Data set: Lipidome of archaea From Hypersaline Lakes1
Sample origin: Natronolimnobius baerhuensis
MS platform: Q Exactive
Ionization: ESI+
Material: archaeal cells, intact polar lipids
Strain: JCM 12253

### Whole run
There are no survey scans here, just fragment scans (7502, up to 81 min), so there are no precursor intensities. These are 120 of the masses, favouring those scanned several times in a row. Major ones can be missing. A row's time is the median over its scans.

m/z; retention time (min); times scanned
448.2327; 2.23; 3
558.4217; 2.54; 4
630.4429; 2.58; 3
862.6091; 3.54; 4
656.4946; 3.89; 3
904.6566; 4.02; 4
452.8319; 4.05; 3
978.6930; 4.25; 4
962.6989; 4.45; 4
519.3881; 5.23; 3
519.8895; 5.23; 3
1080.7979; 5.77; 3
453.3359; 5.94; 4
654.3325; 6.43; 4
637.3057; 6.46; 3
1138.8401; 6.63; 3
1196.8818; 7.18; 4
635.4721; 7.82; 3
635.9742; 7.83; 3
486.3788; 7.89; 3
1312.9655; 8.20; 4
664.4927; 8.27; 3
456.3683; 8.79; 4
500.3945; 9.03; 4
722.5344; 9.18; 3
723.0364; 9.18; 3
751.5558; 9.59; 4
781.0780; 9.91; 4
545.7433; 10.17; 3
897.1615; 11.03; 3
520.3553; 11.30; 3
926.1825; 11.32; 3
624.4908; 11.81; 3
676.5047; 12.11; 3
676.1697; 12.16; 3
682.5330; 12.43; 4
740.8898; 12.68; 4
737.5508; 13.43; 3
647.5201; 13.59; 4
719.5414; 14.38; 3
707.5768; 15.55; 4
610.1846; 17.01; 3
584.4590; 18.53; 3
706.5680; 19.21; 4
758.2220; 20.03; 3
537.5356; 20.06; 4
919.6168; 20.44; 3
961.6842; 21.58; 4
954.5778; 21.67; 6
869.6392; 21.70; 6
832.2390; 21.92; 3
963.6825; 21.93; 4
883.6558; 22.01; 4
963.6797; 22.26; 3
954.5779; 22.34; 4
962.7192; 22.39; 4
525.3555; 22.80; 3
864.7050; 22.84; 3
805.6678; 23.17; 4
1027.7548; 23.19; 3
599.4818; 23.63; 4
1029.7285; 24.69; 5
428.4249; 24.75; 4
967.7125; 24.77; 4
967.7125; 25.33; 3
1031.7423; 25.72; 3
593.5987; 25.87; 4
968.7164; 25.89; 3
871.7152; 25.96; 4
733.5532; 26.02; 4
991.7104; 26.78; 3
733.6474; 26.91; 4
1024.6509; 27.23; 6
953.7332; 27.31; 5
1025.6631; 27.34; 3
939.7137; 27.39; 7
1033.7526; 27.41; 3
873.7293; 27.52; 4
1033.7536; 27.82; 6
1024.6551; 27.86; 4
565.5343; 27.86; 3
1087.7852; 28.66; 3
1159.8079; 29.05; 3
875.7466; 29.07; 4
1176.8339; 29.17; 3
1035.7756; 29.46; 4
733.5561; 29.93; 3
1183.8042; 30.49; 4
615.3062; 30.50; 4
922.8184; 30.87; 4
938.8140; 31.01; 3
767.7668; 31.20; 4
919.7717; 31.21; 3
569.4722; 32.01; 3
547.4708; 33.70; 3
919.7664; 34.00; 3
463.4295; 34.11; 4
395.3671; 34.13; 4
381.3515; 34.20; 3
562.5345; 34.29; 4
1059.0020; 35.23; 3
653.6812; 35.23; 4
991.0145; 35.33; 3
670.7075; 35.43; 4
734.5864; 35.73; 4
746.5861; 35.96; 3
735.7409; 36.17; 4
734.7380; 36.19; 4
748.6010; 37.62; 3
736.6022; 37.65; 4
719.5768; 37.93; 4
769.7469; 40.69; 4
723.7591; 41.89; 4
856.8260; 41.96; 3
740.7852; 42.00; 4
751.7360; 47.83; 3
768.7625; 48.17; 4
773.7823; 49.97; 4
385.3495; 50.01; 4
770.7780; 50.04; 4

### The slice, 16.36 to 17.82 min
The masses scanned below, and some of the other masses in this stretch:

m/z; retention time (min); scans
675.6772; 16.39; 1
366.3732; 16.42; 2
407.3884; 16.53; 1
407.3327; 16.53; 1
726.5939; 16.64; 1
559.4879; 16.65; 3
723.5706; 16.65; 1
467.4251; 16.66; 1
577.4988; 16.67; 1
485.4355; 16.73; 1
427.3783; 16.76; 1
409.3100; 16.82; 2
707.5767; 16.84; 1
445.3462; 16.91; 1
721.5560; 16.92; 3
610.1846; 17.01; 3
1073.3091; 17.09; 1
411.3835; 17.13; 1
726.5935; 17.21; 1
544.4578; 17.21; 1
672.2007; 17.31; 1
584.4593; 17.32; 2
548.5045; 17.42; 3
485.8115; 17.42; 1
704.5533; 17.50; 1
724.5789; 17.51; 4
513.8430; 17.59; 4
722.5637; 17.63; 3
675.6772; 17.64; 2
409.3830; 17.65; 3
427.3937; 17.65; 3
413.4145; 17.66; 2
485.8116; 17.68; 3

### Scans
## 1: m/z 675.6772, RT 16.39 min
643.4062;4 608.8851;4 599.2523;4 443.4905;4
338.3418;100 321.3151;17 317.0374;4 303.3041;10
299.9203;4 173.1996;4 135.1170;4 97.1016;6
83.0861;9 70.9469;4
The ion is C44H87N2O2+.

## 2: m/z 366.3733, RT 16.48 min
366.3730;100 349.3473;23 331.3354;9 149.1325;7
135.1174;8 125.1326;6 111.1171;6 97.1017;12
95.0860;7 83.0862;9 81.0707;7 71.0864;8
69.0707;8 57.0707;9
Ion C24H48NO+, likely [M+H]+ of C24H47NO; structure open.
Peaks:
  57.0707 C4H9+
  69.0707 C5H9+
  71.0864 C5H11+
  81.0707 C6H9+
  83.0862 C6H11+
  95.0860 C7H11+
  97.1017 C7H13+
  111.1171 C8H15+
  125.1326 C9H17+
  135.1174 C10H15+
  149.1325 C11H17+
  349.3473 C24H45O+ (loss of NH3)
  366.3730 precursor

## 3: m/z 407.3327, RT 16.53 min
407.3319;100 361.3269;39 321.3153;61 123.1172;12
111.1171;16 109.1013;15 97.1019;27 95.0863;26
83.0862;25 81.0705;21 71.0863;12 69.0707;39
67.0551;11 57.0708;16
Low-mass fragments fit 123.1172 C9H15+, 111.1171 C8H15+, 109.1013 C8H13+, 97.1019 C7H13+, 95.0863 C7H11+, 83.0862 C6H11+, 81.0705 C6H9+, 71.0863 C5H11+, 69.0707 C5H9+, 67.0551 C5H7+. No formula scored well. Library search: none.

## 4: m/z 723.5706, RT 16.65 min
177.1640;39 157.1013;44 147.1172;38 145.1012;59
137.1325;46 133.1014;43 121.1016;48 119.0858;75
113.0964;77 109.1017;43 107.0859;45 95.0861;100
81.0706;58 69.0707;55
Low-mass fragments fit 157.1013 C12H13+, 147.1172 C11H15+, 137.1325 C10H17+, 133.1014 C10H13+, 121.1016 C9H13+, 119.0858 C9H11+, 113.0964 C7H13O+, 109.1017 C8H13+, 107.0859 C8H11+, 95.0861 C7H11+, 81.0706 C6H9+, 69.0707 C5H9+. No formula scored well. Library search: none.

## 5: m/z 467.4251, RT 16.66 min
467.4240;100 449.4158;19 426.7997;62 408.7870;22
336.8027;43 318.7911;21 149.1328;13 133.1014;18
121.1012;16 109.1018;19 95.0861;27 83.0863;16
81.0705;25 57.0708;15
The ion is C33H55O+. This scan alone may not settle the call.
Peaks:
  57.0708 C4H9+
  81.0705 C6H9+
  83.0863 C6H11+
  95.0861 C7H11+
  109.1018 C8H13+
  121.1012 C9H13+
  133.1014 C10H13+
  149.1328 C11H17+
  449.4158 C33H53+ (loss of H2O)
  467.4240 precursor

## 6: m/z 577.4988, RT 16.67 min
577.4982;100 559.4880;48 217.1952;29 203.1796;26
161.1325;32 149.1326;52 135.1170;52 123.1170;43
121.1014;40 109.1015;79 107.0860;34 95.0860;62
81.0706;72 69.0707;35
Tentative composition C40H65O2+.
Peaks:
  69.0707 C5H9+
  81.0706 C6H9+
  95.0860 C7H11+
  107.0860 C8H11+
  109.1015 C8H13+
  121.1014 C9H13+
  123.1170 C9H15+
  135.1170 C10H15+
  149.1326 C11H17+
  161.1325 C12H17+
  203.1796 C15H23+
  217.1952 C16H25+
  559.4880 C40H63O+ (loss of H2O)
  577.4982 precursor

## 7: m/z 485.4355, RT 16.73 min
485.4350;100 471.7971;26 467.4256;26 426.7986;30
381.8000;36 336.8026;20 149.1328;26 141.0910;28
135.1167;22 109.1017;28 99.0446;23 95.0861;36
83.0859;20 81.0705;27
The ion is C33H57O2+.
Peaks:
  81.0705 C6H9+
  83.0859 C6H11+
  95.0861 C7H11+
  99.0446 C5H7O2+
  109.1017 C8H13+
  135.1167 C10H15+
  141.0910 C8H13O2+
  149.1328 C11H17+
  467.4256 C33H55O+ (loss of H2O)
  485.4350 precursor

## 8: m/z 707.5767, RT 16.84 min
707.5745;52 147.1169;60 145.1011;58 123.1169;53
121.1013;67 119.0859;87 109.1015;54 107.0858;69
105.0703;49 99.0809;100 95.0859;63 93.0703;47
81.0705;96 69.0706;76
Low-mass fragments fit 147.1169 C11H15+, 123.1169 C9H15+, 121.1013 C9H13+, 119.0859 C9H11+, 109.1015 C8H13+, 107.0858 C8H11+, 105.0703 C8H9+, 99.0809 C6H11O+, 95.0859 C7H11+, 93.0703 C7H9+, 81.0705 C6H9+, 69.0706 C5H9+. No formula scored well. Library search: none.

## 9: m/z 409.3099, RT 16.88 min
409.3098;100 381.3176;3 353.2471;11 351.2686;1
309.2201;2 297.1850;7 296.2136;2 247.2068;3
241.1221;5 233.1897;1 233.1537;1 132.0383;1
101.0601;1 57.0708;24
Ion C28H41O2+, likely [M+H]+ of C28H40O2; structure open.
Peaks:
  57.0708 C4H9+
  233.1537 C15H21O2+
  247.2068 C17H27O+
  351.2686 C25H35O+ (loss of C3H6O)
  381.3176 C27H41O+ (loss of CO)
  409.3098 precursor
Chance of each structure for C28H40O2 [M+H]+:
  0.48 CC(C)(C)C1=CC(=C2C=C(C(C)(C)C)C(=O)C(C(C)(C)C)=C2)C=C(C(C)(C)C)C1=O
  0.08 CC(C)(C)C1=CC(=C2C=C(C(C)(C)C)C=C(C(C)(C)C)C2=O)C(=O)C(C(C)(C)C)=C1
  0.05 CC(C)(C)C1=CC(=O)C=C(C(C)(C)C)C1=C1C(C(C)(C)C)=CC(=O)C=C1C(C)(C)C
  0.05 CC(C)(C)C1=CC(=C2C=C(C(C)(C)C)C(=O)C(C(C)(C)C)=C2)C(=O)C(C(C)(C)C)=C1
  0.04 CC(C)CC1=CC(=C2C=C(C(C)(C)C)C(=O)C(C(C)(C)C)=C2)C=C(CC(C)C)C1=O
  0.30 not listed

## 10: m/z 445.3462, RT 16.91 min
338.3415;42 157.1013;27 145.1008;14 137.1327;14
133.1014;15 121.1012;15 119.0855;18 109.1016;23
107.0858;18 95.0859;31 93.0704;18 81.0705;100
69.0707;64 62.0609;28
Low-mass fragments fit 157.1013 C12H13+, 137.1327 C10H17+, 133.1014 C10H13+, 121.1012 C9H13+, 119.0855 C9H11+, 109.1016 C8H13+, 107.0858 C8H11+, 95.0859 C7H11+, 93.0704 C7H9+, 81.0705 C6H9+, 69.0707 C5H9+. No formula scored well. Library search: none.

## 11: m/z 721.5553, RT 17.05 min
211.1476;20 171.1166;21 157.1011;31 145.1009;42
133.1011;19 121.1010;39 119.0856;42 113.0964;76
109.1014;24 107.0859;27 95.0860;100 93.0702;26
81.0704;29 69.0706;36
Low-mass fragments fit 119.0856 C9H11+, 113.0964 C7H13O+, 109.1014 C8H13+, 107.0859 C8H11+, 95.0860 C7H11+, 93.0702 C7H9+, 81.0704 C6H9+, 69.0706 C5H9+. No formula scored well. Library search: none.

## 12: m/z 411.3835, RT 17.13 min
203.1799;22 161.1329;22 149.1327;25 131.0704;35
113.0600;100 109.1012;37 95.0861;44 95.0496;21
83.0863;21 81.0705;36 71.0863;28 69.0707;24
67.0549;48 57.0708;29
The ion is C26H51O3+.
Peaks:
  57.0708 C4H9+
  67.0549 C5H7+
  69.0707 C5H9+
  71.0863 C5H11+
  81.0705 C6H9+
  83.0863 C6H11+
  95.0496 C6H7O+
  95.0861 C7H11+
  109.1012 C8H13+
  113.0600 C6H9O2+
  131.0704 C6H11O3+
  149.1327 C11H17+
  161.1329 C12H17+
  203.1799 C15H23+

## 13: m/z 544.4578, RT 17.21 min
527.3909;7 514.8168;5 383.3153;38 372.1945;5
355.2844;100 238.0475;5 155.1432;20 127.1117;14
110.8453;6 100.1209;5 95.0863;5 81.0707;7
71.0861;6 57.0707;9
The ion is C31H62NO6+.

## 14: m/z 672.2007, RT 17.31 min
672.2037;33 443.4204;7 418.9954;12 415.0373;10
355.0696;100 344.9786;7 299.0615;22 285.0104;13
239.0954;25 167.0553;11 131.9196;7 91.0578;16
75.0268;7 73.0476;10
Reads as siloxane background ion.

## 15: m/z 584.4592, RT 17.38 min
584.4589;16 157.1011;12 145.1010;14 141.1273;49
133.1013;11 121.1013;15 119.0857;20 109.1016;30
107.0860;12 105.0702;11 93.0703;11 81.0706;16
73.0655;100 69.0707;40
Low-mass fragments fit 133.1013 C10H13+, 121.1013 C9H13+, 119.0857 C9H11+, 109.1016 C8H13+, 107.0860 C8H11+, 105.0702 C8H9+, 93.0703 C7H9+, 81.0706 C6H9+, 73.0655 C4H9O+, 69.0707 C5H9+. No formula scored well. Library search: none.

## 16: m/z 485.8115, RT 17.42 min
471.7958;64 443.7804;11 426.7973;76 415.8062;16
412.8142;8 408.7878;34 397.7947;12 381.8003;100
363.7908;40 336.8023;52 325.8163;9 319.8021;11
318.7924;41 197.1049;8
Reads as inorganic or metal-containing ion.

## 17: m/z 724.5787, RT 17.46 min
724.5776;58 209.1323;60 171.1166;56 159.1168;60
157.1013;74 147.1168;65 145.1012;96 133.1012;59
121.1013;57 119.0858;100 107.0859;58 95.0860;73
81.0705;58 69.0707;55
Low-mass fragments fit 157.1013 C12H13+, 133.1012 C10H13+, 121.1013 C9H13+, 119.0858 C9H11+, 107.0859 C8H11+, 95.0860 C7H11+, 81.0705 C6H9+, 69.0707 C5H9+. No formula scored well. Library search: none.

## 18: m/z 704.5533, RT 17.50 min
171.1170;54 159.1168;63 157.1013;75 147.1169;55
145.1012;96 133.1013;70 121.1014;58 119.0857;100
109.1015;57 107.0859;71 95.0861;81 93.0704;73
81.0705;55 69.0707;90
Low-mass fragments fit 171.1170 C13H15+, 157.1013 C12H13+, 147.1169 C11H15+, 133.1013 C10H13+, 121.1014 C9H13+, 119.0857 C9H11+, 109.1015 C8H13+, 107.0859 C8H11+, 95.0861 C7H11+, 93.0704 C7H9+, 81.0705 C6H9+, 69.0707 C5H9+. No formula scored well. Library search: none.

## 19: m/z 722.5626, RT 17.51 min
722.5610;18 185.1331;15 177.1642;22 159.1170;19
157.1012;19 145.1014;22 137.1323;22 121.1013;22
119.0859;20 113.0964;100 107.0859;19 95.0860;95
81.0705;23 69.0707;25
Low-mass fragments fit 159.1170 C12H15+, 145.1014 C11H13+, 121.1013 C9H13+, 119.0859 C9H11+, 113.0964 C7H13O+, 107.0859 C8H11+, 95.0860 C7H11+, 81.0705 C6H9+, 69.0707 C5H9+. No formula scored well. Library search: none.

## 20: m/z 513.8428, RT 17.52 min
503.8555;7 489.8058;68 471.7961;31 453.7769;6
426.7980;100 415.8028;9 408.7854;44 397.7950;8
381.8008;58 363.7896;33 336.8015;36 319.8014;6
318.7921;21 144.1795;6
Reads as inorganic or metal-containing ion.

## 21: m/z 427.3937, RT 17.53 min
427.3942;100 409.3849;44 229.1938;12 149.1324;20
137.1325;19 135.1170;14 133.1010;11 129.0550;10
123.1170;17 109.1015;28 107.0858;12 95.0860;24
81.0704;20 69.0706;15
Ion C30H51O+, likely [M+H]+ of C30H50O; structure open. Class: Prenol lipids.
Peaks:
  69.0706 C5H9+
  81.0704 C6H9+
  95.0860 C7H11+
  107.0858 C8H11+
  109.1015 C8H13+
  123.1170 C9H15+
  133.1010 C10H13+
  135.1170 C10H15+
  137.1325 C10H17+
  149.1324 C11H17+
  409.3849 C30H49+ (loss of H2O)
  427.3942 precursor

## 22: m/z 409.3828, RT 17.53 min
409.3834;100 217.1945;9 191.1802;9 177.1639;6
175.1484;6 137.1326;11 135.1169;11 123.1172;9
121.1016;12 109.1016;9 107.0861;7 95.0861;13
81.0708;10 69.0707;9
The ion is C30H49+.
Peaks:
  69.0707 C5H9+
  81.0708 C6H9+
  95.0861 C7H11+
  107.0861 C8H11+
  109.1016 C8H13+
  121.1016 C9H13+
  123.1172 C9H15+
  135.1169 C10H15+
  137.1326 C10H17+
  175.1484 C13H19+
  177.1639 C13H21+
  191.1802 C14H23+
  409.3834 precursor

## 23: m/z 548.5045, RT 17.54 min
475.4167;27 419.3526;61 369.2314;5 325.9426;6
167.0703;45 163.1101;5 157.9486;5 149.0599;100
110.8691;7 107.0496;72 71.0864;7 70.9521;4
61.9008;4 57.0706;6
[M+NH4]+ of C35H62O3; probably Irganox 1076, CCCCCCCCCCCCCCCCCCOC(=O)CCc1cc(C(C)(C)C)c(O)c(C(C)(C)C)c1 or a near isomer. Class: Fatty Acyls.
Peaks:
  57.0706 C4H9+
  71.0864 C5H11+
  107.0496 C7H7O+
  149.0599 C9H9O2+
  167.0703 C9H11O3+
  419.3526 C27H47O3+
  475.4167 C31H55O3+ (loss of C4H11N)

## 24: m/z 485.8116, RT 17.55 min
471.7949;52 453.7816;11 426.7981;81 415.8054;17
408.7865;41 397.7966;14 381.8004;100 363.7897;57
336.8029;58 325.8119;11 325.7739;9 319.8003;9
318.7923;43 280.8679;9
Reads as inorganic or metal-containing ion.

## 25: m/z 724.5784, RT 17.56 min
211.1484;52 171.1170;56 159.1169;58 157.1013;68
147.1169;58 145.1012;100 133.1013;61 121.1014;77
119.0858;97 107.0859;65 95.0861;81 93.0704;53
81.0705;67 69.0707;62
Low-mass fragments fit 171.1170 C13H15+, 157.1013 C12H13+, 147.1169 C11H15+, 133.1013 C10H13+, 121.1014 C9H13+, 119.0858 C9H11+, 107.0859 C8H11+, 95.0861 C7H11+, 93.0704 C7H9+, 81.0705 C6H9+, 69.0707 C5H9+. No formula scored well. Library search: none.

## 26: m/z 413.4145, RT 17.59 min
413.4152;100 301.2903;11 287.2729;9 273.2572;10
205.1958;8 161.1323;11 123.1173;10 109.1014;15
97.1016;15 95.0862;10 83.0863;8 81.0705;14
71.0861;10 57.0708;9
Tentative composition C30H53+.
Peaks:
  57.0708 C4H9+
  71.0861 C5H11+
  81.0705 C6H9+
  83.0863 C6H11+
  95.0862 C7H11+
  97.1016 C7H13+
  109.1014 C8H13+
  123.1173 C9H15+
  161.1323 C12H17+
  205.1958 C15H25+
  301.2903 C22H37+
  413.4152 precursor

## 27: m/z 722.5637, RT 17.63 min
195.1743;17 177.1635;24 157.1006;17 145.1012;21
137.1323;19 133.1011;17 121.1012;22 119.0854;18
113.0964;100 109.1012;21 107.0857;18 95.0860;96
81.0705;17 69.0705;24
Low-mass fragments fit 121.1012 C9H13+, 113.0964 C7H13O+, 109.1012 C8H13+, 107.0857 C8H11+, 95.0860 C7H11+, 81.0705 C6H9+, 69.0705 C5H9+. No formula scored well. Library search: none.

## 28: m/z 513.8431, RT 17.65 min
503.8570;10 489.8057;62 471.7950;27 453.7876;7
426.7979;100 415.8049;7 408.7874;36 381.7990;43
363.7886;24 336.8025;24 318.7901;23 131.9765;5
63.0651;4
Reads as inorganic or metal-containing ion.

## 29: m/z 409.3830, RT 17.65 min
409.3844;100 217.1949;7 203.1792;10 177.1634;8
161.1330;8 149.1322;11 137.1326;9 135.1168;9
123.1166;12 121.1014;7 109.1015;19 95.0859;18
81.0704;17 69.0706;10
The ion is C30H49+.
Peaks:
  69.0706 C5H9+
  81.0704 C6H9+
  95.0859 C7H11+
  109.1015 C8H13+
  121.1014 C9H13+
  123.1166 C9H15+
  135.1168 C10H15+
  137.1326 C10H17+
  149.1322 C11H17+
  161.1330 C12H17+
  409.3844 precursor

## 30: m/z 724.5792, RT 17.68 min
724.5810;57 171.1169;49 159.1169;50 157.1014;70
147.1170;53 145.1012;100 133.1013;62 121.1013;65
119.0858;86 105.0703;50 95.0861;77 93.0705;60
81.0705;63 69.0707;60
Low-mass fragments fit 171.1169 C13H15+, 159.1169 C12H15+, 157.1014 C12H13+, 147.1170 C11H15+, 133.1013 C10H13+, 121.1013 C9H13+, 119.0858 C9H11+, 105.0703 C8H9+, 95.0861 C7H11+, 93.0705 C7H9+, 81.0705 C6H9+, 69.0707 C5H9+. No formula scored well. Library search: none.

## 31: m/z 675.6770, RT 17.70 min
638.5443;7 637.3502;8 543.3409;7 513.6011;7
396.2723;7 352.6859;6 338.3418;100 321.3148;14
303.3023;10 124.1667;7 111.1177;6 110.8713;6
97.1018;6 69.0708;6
Tentative composition C44H87N2O2+. This spectrum alone may not be enough to confirm it.

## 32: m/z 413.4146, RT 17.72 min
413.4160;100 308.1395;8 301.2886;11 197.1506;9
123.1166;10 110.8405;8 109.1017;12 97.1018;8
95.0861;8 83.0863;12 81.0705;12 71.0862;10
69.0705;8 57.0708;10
Tentative composition C30H53+.
Peaks:
  57.0708 C4H9+
  69.0705 C5H9+
  71.0862 C5H11+
  81.0705 C6H9+
  83.0863 C6H11+
  95.0861 C7H11+
  97.1018 C7H13+
  109.1017 C8H13+
  123.1166 C9H15+
  413.4160 precursor

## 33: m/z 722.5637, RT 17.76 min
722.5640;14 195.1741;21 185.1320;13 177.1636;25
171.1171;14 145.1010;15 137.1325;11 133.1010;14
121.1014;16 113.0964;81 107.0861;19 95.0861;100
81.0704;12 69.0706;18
Low-mass fragments fit 171.1171 C13H15+, 121.1014 C9H13+, 113.0964 C7H13O+, 107.0861 C8H11+, 95.0861 C7H11+, 81.0704 C6H9+, 69.0706 C5H9+. No formula scored well. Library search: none.

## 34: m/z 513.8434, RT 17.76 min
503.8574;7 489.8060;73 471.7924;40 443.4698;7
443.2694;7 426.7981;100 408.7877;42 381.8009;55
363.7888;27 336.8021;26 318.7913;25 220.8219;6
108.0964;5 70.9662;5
Reads as inorganic or metal-containing ion.

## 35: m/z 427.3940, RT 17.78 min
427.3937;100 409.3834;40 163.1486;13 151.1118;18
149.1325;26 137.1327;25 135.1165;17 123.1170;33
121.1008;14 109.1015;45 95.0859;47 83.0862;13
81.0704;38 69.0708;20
Ion C30H51O+, likely [M+H]+ of C30H50O; structure open. Class: Prenol lipids.
Peaks:
  69.0708 C5H9+
  81.0704 C6H9+
  83.0862 C6H11+
  95.0859 C7H11+
  109.1015 C8H13+
  121.1008 C9H13+
  123.1170 C9H15+
  135.1165 C10H15+
  137.1327 C10H17+
  149.1325 C11H17+
  151.1118 C10H15O+
  163.1486 C12H19+
  409.3834 C30H49+ (loss of H2O)
  427.3937 precursor

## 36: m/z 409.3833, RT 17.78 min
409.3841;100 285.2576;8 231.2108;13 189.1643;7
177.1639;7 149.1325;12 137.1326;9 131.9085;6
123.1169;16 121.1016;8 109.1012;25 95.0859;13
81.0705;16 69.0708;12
The ion is C30H49+.
Peaks:
  69.0708 C5H9+
  81.0705 C6H9+
  95.0859 C7H11+
  109.1012 C8H13+
  121.1016 C9H13+
  123.1169 C9H15+
  137.1326 C10H17+
  149.1325 C11H17+
  177.1639 C13H21+
  189.1643 C14H21+
  231.2108 C17H27+
  409.3841 precursor

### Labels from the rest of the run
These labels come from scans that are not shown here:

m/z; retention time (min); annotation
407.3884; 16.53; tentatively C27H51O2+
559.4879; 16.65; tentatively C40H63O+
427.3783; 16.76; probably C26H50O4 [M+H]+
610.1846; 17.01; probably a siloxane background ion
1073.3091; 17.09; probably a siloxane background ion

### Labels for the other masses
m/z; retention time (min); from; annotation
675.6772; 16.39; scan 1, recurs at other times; probably C44H87N2O2+ (perhaps background, or a peak's tail)
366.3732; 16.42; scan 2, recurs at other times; probably C24H47NO [M+H]+ (perhaps background, or a peak's tail)
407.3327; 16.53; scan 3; unknown
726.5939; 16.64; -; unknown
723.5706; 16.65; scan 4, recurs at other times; unknown (perhaps background, or a peak's tail)
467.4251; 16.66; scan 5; probably C33H55O+
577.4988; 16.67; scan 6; tentatively C40H65O2+
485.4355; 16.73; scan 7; C33H57O2+
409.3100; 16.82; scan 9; probably C28H40O2 [M+H]+
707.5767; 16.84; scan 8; unknown
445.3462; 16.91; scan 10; unknown
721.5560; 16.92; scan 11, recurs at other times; unknown (perhaps background, or a peak's tail)
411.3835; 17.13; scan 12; C26H51O3+
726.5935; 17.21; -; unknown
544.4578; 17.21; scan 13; probably C31H62NO6+
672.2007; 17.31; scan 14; probably a siloxane background ion
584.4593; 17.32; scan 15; unknown
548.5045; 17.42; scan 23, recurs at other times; likely Irganox 1076 or an isomer, C35H62O3 [M+NH4]+, usually a lab contaminant (perhaps background, or a peak's tail)
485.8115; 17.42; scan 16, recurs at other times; probably an inorganic or metal-containing ion (perhaps background, or a peak's tail)
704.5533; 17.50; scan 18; unknown
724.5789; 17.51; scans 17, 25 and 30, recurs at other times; unknown (perhaps background, or a peak's tail)
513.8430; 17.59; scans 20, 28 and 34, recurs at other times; probably an inorganic or metal-containing ion (perhaps background, or a peak's tail)
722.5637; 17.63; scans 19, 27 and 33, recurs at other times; unknown (perhaps background, or a peak's tail)
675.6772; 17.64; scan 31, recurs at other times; tentatively C44H87N2O2+ (perhaps background, or a peak's tail)
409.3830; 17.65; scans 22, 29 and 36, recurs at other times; C30H49+ (perhaps background, or a peak's tail)
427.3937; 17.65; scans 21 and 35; probably C30H50O [M+H]+
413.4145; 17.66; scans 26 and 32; tentatively C30H53+
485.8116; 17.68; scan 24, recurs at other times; probably an inorganic or metal-containing ion (perhaps background, or a peak's tail)